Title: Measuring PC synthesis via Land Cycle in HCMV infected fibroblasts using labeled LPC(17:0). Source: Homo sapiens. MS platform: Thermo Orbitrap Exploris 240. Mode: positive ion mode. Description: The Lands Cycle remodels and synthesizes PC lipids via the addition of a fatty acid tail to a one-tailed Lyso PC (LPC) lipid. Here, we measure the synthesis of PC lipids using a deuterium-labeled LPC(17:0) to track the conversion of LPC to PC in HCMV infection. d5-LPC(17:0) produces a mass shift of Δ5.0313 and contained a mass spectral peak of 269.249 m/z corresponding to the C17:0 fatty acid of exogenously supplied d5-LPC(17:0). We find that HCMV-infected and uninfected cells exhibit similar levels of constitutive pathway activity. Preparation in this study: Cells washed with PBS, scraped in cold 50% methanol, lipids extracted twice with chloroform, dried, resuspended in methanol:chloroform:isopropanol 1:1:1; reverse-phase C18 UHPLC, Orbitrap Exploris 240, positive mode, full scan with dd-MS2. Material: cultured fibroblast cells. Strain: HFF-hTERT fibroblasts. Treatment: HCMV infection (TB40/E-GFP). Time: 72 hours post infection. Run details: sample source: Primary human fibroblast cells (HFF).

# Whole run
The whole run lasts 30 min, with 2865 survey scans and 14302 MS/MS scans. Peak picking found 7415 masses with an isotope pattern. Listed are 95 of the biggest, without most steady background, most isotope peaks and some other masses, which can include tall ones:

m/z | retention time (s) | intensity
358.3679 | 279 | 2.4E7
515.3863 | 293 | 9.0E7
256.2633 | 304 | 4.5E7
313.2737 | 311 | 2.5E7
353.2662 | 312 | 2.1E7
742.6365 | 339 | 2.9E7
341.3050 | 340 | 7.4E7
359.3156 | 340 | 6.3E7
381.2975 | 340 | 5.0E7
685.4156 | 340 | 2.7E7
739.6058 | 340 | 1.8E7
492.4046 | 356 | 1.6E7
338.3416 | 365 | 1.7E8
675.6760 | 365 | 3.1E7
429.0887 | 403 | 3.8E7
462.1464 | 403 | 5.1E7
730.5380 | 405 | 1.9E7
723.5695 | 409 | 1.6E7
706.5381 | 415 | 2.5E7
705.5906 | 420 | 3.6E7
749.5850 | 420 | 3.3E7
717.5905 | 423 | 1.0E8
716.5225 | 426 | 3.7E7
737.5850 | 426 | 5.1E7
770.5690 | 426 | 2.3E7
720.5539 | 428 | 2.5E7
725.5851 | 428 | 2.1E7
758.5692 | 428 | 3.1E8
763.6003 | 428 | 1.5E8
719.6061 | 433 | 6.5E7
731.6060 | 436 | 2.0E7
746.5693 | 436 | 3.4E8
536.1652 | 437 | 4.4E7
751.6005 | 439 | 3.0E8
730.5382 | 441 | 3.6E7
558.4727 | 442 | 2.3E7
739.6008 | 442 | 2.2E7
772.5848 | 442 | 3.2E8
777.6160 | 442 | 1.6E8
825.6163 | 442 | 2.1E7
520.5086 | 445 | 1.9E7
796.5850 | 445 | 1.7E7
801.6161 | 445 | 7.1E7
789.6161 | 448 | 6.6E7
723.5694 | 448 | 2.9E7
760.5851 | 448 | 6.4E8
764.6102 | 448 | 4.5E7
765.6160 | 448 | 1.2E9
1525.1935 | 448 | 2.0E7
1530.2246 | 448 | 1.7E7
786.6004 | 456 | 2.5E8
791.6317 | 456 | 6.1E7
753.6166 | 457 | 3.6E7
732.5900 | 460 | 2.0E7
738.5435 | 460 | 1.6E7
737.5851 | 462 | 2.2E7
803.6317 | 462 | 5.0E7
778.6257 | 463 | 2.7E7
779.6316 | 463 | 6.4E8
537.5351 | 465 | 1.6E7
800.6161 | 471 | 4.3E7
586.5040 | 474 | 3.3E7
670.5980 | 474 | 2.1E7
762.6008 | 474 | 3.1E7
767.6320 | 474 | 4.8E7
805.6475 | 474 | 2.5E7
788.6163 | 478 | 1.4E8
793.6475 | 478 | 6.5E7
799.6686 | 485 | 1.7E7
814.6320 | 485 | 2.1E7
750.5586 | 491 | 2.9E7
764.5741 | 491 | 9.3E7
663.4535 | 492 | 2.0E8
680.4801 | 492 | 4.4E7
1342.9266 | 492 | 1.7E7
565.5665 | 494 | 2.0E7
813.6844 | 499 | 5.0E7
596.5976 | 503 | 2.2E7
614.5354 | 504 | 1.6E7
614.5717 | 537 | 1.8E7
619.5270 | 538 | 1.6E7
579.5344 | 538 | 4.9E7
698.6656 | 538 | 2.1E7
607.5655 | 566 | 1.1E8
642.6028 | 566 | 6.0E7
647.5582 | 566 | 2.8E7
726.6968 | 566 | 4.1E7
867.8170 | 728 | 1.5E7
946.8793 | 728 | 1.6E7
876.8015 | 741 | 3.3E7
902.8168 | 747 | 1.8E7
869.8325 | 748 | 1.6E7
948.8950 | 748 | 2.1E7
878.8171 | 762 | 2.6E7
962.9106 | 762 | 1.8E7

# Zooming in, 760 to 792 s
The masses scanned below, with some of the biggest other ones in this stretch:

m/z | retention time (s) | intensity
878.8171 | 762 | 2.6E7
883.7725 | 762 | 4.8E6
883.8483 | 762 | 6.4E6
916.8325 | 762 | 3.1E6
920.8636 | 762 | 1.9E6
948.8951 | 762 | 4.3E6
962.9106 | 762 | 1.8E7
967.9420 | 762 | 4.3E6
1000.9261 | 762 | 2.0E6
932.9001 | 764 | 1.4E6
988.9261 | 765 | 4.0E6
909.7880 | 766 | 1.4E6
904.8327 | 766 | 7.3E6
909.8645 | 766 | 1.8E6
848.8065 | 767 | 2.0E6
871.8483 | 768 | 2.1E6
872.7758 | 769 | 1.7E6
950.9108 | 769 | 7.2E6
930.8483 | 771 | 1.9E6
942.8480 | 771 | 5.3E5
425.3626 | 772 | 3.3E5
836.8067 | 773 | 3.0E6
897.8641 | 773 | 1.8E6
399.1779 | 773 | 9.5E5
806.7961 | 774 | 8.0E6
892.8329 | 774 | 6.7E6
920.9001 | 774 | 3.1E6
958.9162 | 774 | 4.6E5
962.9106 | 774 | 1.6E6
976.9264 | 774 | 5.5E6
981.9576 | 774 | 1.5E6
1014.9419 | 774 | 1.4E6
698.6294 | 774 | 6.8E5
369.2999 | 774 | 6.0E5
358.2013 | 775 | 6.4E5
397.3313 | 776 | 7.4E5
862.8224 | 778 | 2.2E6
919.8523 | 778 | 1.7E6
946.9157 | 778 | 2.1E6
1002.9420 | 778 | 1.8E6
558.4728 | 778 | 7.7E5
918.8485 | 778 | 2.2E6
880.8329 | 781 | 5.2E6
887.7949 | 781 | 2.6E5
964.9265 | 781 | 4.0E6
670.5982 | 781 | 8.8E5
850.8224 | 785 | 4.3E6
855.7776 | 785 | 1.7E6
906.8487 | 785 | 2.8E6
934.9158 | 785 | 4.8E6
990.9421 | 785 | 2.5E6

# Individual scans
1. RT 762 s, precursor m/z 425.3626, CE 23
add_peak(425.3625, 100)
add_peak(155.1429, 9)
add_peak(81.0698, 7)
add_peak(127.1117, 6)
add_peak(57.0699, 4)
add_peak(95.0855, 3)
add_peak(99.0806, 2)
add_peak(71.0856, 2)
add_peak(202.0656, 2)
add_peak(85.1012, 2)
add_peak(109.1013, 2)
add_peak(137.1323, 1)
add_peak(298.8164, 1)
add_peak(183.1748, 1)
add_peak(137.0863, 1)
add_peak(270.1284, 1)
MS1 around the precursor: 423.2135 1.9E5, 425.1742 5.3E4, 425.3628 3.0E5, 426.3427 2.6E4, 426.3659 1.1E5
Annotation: Composition C26H49O4+; not identified further. Possibly formed in the source.
Annotated peaks: 57.0699 = C4H9+; 71.0856 = C5H11+; 81.0698 = C6H9+; 85.1012 = C6H13+; 95.0855 = C7H11+; 99.0806 = C6H11O+; 109.1013 = C8H13+; 127.1117 = C8H15O+; 137.1323 = C10H17+; 155.1429 = C10H19O+; 183.1748 = C12H23O+; 425.3625 = C26H49O4+ precursor

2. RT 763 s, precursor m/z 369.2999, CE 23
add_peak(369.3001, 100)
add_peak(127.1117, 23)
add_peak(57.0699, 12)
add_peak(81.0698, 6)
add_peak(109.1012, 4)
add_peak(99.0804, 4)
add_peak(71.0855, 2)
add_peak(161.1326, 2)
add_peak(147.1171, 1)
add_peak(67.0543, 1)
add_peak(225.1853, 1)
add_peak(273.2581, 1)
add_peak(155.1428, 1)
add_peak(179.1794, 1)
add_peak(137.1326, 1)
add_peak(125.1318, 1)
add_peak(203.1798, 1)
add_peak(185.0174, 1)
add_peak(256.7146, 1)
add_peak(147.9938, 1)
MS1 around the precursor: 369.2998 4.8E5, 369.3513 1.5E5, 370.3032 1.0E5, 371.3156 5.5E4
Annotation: Composition C22H41O4+; not identified further. Possibly formed in the source.
Annotated peaks: 57.0699 = C4H9+; 67.0543 = C5H7+; 71.0855 = C5H11+; 81.0698 = C6H9+; 99.0804 = C6H11O+; 109.1012 = C8H13+; 127.1117 = C8H15O+; 147.1171 = C11H15+; 155.1428 = C10H19O+; 161.1326 = C12H17+; 225.1853 = C14H25O2+; 273.2581 = C20H33+; 369.3001 = C22H41O4+ precursor

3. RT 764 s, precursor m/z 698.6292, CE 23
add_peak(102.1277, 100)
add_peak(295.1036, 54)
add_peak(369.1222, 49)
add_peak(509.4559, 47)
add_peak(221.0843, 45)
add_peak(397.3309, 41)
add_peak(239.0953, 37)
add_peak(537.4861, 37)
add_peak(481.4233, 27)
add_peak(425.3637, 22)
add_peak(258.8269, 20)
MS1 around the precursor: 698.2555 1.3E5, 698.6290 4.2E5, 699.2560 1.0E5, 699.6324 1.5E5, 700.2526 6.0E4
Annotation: Composition C42H84NO6+; not identified further. Class: Glycerolipids.
Annotated peaks: 397.3309 = C24H45O4+; 425.3637 = C26H49O4+; 509.4559 = C32H61O4+; 537.4861 = C34H65O4+

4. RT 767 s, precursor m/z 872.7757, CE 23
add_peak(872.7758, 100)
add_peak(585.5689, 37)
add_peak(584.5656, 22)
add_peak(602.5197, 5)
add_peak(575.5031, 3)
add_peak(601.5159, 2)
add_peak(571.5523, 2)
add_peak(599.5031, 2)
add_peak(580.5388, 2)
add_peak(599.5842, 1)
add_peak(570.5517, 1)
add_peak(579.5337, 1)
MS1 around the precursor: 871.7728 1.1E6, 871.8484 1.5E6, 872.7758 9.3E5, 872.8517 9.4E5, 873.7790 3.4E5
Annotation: Composition C54H104NaO6+; not identified further. The selected precursor is its M+1 isotope peak. The spectrum may be mixed.

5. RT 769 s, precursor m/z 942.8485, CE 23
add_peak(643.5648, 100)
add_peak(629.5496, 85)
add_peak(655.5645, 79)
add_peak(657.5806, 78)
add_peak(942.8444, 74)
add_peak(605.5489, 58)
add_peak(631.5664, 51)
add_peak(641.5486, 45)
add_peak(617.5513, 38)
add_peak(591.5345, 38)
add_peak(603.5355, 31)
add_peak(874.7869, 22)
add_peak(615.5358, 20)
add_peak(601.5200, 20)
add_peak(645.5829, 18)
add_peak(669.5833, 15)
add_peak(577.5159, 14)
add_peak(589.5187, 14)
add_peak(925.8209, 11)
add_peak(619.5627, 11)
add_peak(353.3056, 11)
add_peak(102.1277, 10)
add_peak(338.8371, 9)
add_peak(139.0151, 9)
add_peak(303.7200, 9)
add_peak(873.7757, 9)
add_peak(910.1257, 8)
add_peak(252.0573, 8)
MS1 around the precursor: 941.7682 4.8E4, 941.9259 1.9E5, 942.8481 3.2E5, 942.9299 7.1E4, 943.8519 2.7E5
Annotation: Composition C60H112NO6+; not identified further.
Annotated peaks: 353.3056 = C22H41O3+; 589.5187 = C38H69O4+; 591.5345 = C38H71O4+; 601.5200 = C39H69O4+; 603.5355 = C39H71O4+; 605.5489 = C39H73O4+; 615.5358 = C40H71O4+; 617.5513 = C40H73O4+; 629.5496 = C41H73O4+; 631.5664 = C41H75O4+; 641.5486 = C42H73O4+; 643.5648 = C42H75O4+; 645.5829 = C42H77O4+; 655.5645 = C43H75O4+; 657.5806 = C43H77O4+; 669.5833 = C44H77O4+; 874.7869 = C55H104NO6+; 925.8209 = C60H109O6+; 942.8444 = C60H112NO6+ precursor

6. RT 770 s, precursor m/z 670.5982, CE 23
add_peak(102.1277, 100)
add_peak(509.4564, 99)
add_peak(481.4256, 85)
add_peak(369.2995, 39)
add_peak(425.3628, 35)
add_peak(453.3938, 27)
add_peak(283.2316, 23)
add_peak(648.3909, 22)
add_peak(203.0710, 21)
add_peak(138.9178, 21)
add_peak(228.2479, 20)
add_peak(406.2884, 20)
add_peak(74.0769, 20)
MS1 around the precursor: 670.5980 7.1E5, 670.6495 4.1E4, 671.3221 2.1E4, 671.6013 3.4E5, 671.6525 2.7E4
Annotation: Composition C40H80NO6+; not identified further.
Annotated peaks: 369.2995 = C22H41O4+; 425.3628 = C26H49O4+; 453.3938 = C28H53O4+; 481.4256 = C30H57O4+; 509.4564 = C32H61O4+

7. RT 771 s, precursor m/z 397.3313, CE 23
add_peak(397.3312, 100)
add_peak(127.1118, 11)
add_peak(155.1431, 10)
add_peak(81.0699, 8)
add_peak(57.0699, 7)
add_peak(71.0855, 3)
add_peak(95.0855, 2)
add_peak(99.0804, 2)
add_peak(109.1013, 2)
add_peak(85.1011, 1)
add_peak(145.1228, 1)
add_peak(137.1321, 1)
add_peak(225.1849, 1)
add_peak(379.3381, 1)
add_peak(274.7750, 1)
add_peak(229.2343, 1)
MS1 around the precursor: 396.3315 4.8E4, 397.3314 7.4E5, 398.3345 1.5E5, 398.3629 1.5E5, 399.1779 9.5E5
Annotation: Composition C24H45O4+; not identified further. Possibly formed in the source.
Annotated peaks: 57.0699 = C4H9+; 71.0855 = C5H11+; 81.0699 = C6H9+; 85.1011 = C6H13+; 95.0855 = C7H11+; 99.0804 = C6H11O+; 109.1013 = C8H13+; 127.1118 = C8H15O+; 137.1321 = C10H17+; 145.1228 = C8H17O2+; 155.1431 = C10H19O+; 225.1849 = C14H25O2+; 397.3312 = C24H45O4+ precursor

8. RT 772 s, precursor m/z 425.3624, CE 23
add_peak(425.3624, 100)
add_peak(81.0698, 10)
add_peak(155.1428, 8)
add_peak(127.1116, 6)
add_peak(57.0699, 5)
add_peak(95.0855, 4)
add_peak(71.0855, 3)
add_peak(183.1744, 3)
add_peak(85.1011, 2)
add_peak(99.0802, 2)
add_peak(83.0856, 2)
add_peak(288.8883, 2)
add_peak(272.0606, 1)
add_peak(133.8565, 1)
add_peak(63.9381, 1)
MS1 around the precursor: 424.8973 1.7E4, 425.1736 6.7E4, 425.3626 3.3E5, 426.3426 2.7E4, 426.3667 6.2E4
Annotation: Composition C26H49O4+; not identified further. Possibly formed in the source.
Annotated peaks: 57.0699 = C4H9+; 71.0855 = C5H11+; 81.0698 = C6H9+; 83.0856 = C6H11+; 85.1011 = C6H13+; 95.0855 = C7H11+; 99.0802 = C6H11O+; 127.1116 = C8H15O+; 155.1428 = C10H19O+; 183.1744 = C12H23O+; 425.3624 = C26H49O4+ precursor

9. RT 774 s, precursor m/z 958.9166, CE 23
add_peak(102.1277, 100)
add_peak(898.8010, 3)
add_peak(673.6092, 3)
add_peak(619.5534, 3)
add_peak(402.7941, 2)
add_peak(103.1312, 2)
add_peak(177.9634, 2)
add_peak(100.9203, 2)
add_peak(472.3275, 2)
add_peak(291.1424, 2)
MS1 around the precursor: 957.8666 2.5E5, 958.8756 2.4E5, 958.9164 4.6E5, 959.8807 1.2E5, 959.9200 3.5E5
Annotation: Ion formula probably C62H120NO5+. Another ion of the same compound would help confirm this.
Annotated peaks: 102.1277 = C6H16N+

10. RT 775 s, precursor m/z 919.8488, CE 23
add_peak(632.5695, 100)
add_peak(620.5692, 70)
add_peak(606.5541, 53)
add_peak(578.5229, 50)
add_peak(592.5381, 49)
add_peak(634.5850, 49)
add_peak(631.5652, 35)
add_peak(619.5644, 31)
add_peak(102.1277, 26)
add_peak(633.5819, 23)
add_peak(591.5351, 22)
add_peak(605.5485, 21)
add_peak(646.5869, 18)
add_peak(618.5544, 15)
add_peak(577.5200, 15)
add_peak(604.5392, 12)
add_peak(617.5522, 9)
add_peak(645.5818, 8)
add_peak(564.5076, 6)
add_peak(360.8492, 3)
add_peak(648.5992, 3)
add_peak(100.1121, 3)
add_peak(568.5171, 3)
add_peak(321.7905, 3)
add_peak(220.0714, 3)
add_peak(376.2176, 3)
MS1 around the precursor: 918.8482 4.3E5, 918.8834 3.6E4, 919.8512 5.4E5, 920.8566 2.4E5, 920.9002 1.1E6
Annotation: Composition C58H112NO6+; not identified further. The selected precursor is its M+1 isotope peak.

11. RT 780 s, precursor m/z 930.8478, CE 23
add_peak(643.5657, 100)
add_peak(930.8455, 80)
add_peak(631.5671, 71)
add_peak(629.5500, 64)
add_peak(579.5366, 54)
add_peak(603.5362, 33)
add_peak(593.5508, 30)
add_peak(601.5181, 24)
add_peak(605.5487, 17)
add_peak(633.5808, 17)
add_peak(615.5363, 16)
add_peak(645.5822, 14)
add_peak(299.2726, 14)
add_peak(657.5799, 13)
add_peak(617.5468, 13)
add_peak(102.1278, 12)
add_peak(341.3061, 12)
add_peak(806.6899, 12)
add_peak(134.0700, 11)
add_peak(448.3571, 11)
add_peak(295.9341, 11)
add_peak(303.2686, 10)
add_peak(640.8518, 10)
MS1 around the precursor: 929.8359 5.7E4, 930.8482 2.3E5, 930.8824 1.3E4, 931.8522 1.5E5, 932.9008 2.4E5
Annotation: Composition C59H112NO6+; not identified further. Class: Glycerolipids.
Annotated peaks: 299.2726 = C22H35+; 303.2686 = C21H35O+; 448.3571 = C31H46NO+; 593.5508 = C38H73O4+; 601.5181 = C39H69O4+; 603.5362 = C39H71O4+; 605.5487 = C39H73O4+; 615.5363 = C40H71O4+; 629.5500 = C41H73O4+; 631.5671 = C41H75O4+; 633.5808 = C41H77O4+; 643.5657 = C42H75O4+; 645.5822 = C42H77O4+; 657.5799 = C43H77O4+; 930.8455 = C59H112NO6+ precursor

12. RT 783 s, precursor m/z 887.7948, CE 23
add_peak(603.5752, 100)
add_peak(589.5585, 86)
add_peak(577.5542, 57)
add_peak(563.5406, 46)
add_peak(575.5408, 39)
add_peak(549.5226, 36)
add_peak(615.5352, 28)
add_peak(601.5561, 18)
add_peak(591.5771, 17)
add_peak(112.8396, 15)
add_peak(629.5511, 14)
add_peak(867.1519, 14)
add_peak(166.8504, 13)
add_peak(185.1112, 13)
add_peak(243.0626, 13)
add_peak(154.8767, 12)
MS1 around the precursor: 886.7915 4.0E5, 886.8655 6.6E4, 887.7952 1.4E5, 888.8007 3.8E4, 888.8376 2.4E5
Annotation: Ion formula probably C55H106NaO6+. The selected precursor is its M+2 isotope peak.

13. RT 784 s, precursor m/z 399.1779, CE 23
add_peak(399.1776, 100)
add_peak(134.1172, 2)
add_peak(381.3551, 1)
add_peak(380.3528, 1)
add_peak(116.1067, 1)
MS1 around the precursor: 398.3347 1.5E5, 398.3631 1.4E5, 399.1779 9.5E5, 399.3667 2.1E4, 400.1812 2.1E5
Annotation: Ion formula probably C21H28NaO6+. Another ion of the same compound would help confirm this.

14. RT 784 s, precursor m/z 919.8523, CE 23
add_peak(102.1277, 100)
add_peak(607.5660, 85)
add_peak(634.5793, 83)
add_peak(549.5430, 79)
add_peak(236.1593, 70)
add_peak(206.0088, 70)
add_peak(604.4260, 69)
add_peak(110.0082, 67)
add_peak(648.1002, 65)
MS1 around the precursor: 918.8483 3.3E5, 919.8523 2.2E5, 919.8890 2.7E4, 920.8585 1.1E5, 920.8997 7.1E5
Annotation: Ion formula probably C58H112NO6+. The selected precursor is its M+1 isotope peak.

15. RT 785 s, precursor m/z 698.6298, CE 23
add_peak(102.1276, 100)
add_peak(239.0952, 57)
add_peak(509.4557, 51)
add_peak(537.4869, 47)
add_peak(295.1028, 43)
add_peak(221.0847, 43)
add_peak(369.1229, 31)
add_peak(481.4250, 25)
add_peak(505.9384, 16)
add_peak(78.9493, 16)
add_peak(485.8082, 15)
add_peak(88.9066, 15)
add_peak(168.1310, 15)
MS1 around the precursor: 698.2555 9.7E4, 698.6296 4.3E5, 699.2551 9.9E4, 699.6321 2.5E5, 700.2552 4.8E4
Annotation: Composition C42H84NO6+; not identified further. This scan alone may not settle the call.

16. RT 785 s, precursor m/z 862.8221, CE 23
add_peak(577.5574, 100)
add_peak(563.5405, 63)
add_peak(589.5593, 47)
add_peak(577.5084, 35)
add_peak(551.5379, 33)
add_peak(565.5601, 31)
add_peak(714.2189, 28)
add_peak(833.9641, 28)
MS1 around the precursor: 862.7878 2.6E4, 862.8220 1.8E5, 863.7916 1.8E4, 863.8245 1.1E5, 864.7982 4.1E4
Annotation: Composition C55H108NO5+; not identified further.

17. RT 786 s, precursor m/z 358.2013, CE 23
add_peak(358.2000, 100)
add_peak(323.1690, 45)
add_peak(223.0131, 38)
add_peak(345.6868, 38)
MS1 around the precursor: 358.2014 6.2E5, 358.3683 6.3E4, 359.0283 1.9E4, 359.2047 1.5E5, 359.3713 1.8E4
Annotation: Ion formula probably C21H28NO4+.

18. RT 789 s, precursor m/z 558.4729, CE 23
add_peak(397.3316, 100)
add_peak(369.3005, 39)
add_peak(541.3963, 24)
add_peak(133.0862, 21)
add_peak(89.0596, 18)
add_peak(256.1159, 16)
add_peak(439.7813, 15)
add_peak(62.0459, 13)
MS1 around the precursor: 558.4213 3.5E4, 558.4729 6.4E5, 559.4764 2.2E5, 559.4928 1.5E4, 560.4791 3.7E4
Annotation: Ion formula probably C32H64NO6+.
Annotated peaks: 369.3005 = C22H41O4+; 397.3316 = C24H45O4+

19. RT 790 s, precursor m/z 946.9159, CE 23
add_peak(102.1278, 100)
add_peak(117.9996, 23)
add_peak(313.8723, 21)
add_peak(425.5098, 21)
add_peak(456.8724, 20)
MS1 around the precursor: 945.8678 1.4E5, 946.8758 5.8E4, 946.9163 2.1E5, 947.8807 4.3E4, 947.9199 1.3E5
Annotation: Ion formula probably C61H120NO5+. Another ion of the same compound would help confirm this.
Annotated peaks: 102.1278 = C6H16N+

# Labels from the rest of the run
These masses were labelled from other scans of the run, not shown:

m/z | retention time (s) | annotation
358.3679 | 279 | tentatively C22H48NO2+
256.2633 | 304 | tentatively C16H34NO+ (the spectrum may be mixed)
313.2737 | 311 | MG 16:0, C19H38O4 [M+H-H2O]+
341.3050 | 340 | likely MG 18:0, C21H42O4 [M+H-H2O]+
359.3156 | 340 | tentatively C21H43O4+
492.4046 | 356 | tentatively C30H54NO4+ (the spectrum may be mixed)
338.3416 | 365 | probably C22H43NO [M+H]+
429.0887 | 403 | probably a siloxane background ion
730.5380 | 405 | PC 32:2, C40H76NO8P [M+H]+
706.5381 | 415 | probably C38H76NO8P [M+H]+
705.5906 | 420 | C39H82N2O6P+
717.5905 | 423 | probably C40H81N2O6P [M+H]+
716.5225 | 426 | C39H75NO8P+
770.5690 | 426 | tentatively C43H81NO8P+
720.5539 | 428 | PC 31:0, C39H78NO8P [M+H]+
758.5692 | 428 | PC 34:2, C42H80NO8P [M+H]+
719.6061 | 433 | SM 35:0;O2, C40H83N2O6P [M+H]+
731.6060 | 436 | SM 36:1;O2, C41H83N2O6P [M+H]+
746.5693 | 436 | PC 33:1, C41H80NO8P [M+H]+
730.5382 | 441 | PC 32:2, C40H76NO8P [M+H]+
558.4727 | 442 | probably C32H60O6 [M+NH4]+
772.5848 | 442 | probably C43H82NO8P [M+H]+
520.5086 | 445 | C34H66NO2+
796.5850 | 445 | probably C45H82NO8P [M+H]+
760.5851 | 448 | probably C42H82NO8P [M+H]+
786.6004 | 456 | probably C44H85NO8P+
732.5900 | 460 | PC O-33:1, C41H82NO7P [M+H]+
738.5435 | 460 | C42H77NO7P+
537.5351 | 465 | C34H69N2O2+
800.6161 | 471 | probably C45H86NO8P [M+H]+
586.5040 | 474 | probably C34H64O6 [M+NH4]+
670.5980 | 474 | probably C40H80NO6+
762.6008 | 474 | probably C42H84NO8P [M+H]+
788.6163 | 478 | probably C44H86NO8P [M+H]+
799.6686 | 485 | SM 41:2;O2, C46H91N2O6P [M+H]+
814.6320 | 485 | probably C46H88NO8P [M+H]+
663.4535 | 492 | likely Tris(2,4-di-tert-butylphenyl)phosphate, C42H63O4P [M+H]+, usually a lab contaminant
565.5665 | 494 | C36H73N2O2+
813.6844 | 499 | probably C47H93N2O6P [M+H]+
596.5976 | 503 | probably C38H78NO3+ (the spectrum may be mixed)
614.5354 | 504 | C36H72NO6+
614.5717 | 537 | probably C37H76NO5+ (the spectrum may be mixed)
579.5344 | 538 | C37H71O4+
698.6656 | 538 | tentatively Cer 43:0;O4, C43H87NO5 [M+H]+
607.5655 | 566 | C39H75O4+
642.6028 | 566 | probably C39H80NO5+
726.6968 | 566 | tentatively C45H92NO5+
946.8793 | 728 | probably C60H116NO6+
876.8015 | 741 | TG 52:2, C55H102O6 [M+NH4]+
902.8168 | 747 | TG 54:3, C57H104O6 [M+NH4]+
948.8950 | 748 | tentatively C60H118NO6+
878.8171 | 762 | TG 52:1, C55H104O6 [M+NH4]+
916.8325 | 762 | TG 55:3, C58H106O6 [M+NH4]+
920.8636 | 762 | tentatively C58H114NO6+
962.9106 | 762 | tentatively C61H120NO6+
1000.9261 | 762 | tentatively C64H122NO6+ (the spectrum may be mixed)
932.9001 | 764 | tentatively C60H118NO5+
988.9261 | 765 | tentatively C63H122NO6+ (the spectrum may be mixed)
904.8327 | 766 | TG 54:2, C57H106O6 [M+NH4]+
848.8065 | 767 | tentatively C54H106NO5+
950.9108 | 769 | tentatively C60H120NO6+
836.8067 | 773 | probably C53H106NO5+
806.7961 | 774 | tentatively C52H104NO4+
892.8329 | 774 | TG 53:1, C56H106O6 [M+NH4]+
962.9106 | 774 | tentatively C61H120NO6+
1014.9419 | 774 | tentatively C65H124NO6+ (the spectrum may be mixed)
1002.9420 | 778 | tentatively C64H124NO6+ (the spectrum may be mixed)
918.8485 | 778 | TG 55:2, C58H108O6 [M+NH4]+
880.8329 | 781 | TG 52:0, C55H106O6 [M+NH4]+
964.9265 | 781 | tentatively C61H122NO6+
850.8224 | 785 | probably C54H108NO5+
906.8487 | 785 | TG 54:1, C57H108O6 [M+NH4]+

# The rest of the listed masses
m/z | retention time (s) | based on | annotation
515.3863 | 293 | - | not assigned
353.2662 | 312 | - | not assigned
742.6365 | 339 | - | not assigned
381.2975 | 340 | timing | probably [M+Na]+ of the molecule that gives 359.3156 (tentatively C21H42O4)
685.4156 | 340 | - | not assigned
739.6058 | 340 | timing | probably [2M+Na]+ of the molecule that gives 341.3050 (likely MG 18:0)
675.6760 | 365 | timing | probably [2M+H]+ of the molecule that gives 338.3416 (C22H43NO)
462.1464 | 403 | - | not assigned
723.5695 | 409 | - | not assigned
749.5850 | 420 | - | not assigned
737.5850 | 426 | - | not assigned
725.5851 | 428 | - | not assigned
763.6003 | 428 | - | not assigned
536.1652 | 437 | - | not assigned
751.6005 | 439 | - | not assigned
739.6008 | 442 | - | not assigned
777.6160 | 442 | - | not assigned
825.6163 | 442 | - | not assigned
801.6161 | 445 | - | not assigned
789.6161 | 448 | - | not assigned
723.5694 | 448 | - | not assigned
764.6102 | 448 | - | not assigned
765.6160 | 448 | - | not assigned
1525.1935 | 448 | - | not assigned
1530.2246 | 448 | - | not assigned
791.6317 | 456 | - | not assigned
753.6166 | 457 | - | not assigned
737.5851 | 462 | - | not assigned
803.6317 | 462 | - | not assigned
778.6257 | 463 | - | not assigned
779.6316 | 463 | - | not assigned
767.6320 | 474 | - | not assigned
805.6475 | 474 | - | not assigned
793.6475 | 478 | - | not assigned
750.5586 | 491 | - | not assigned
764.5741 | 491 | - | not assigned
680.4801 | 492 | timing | probably [M+NH4]+ of the molecule that gives 663.4535 (likely Tris(2,4-di-tert-butylphenyl)phosphate), usually a lab contaminant
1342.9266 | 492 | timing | probably [2M+NH4]+ of the molecule that gives 663.4535 (likely Tris(2,4-di-tert-butylphenyl)phosphate), usually a lab contaminant
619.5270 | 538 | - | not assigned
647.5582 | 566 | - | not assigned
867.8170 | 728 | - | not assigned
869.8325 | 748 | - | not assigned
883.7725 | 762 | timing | probably [M+Na]+ of the molecule that gives 878.8171 (TG 52:1)
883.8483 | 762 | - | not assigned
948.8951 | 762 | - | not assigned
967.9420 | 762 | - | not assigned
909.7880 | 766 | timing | probably [M+Na]+ of the molecule that gives 904.8327 (TG 54:2)
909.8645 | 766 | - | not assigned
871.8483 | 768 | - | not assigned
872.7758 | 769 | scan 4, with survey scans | probably an isotope peak of 871.7727
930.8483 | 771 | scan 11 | C59H112NO6+
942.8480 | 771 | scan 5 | C60H112NO6+
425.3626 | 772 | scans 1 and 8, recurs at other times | C26H49O4+ (perhaps background, or a peak's tail)
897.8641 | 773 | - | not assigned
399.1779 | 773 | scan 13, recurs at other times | tentatively C21H28NaO6+ (perhaps background, or a peak's tail)
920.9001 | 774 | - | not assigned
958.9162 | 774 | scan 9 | tentatively C62H120NO5+
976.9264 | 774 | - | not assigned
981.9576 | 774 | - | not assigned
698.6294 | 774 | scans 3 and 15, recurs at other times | C42H84NO6+ (perhaps background, or a peak's tail)
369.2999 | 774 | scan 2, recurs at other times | C22H41O4+ (perhaps background, or a peak's tail)
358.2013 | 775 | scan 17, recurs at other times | tentatively C21H28NO4+ (perhaps background, or a peak's tail)
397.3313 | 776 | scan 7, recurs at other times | C24H45O4+ (perhaps background, or a peak's tail)
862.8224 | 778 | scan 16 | probably C55H108NO5+
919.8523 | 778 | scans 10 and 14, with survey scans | probably an isotope peak of 918.8485
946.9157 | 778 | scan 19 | tentatively C61H120NO5+
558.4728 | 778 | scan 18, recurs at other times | tentatively C32H64NO6+ (perhaps background, or a peak's tail)
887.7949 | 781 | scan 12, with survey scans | probably an isotope peak of 885.7883
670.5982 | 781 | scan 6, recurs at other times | C40H80NO6+ (perhaps background, or a peak's tail)
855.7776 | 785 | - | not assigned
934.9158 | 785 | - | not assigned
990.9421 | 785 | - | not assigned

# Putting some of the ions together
- At 340 s, 2 masses probably come from one molecule, likely MG 18:0 (C21H42O4): 341.3050 [M+H-H2O]+ and 739.6058 [2M+Na]+.
- At 340 s, 2 masses probably come from one molecule, C21H42O4: 359.3156 [M+H]+ and 381.2975 [M+Na]+.
- At 365 s, 2 masses probably come from one molecule, C22H43NO: 338.3416 [M+H]+ and 675.6760 [2M+H]+.
- At 492 s, 3 masses probably come from one molecule, likely Tris(2,4-di-tert-butylphenyl)phosphate (C42H63O4P), usually a lab contaminant: 663.4535 [M+H]+, 680.4801 [M+NH4]+ and 1342.9266 [2M+NH4]+.
- At 762 s, 2 masses probably come from one molecule, TG 52:1 (C55H104O6): 878.8171 [M+NH4]+ and 883.7725 [M+Na]+.
- At 766 s, 2 masses probably come from one molecule, TG 54:2 (C57H106O6): 904.8327 [M+NH4]+ and 909.7880 [M+Na]+.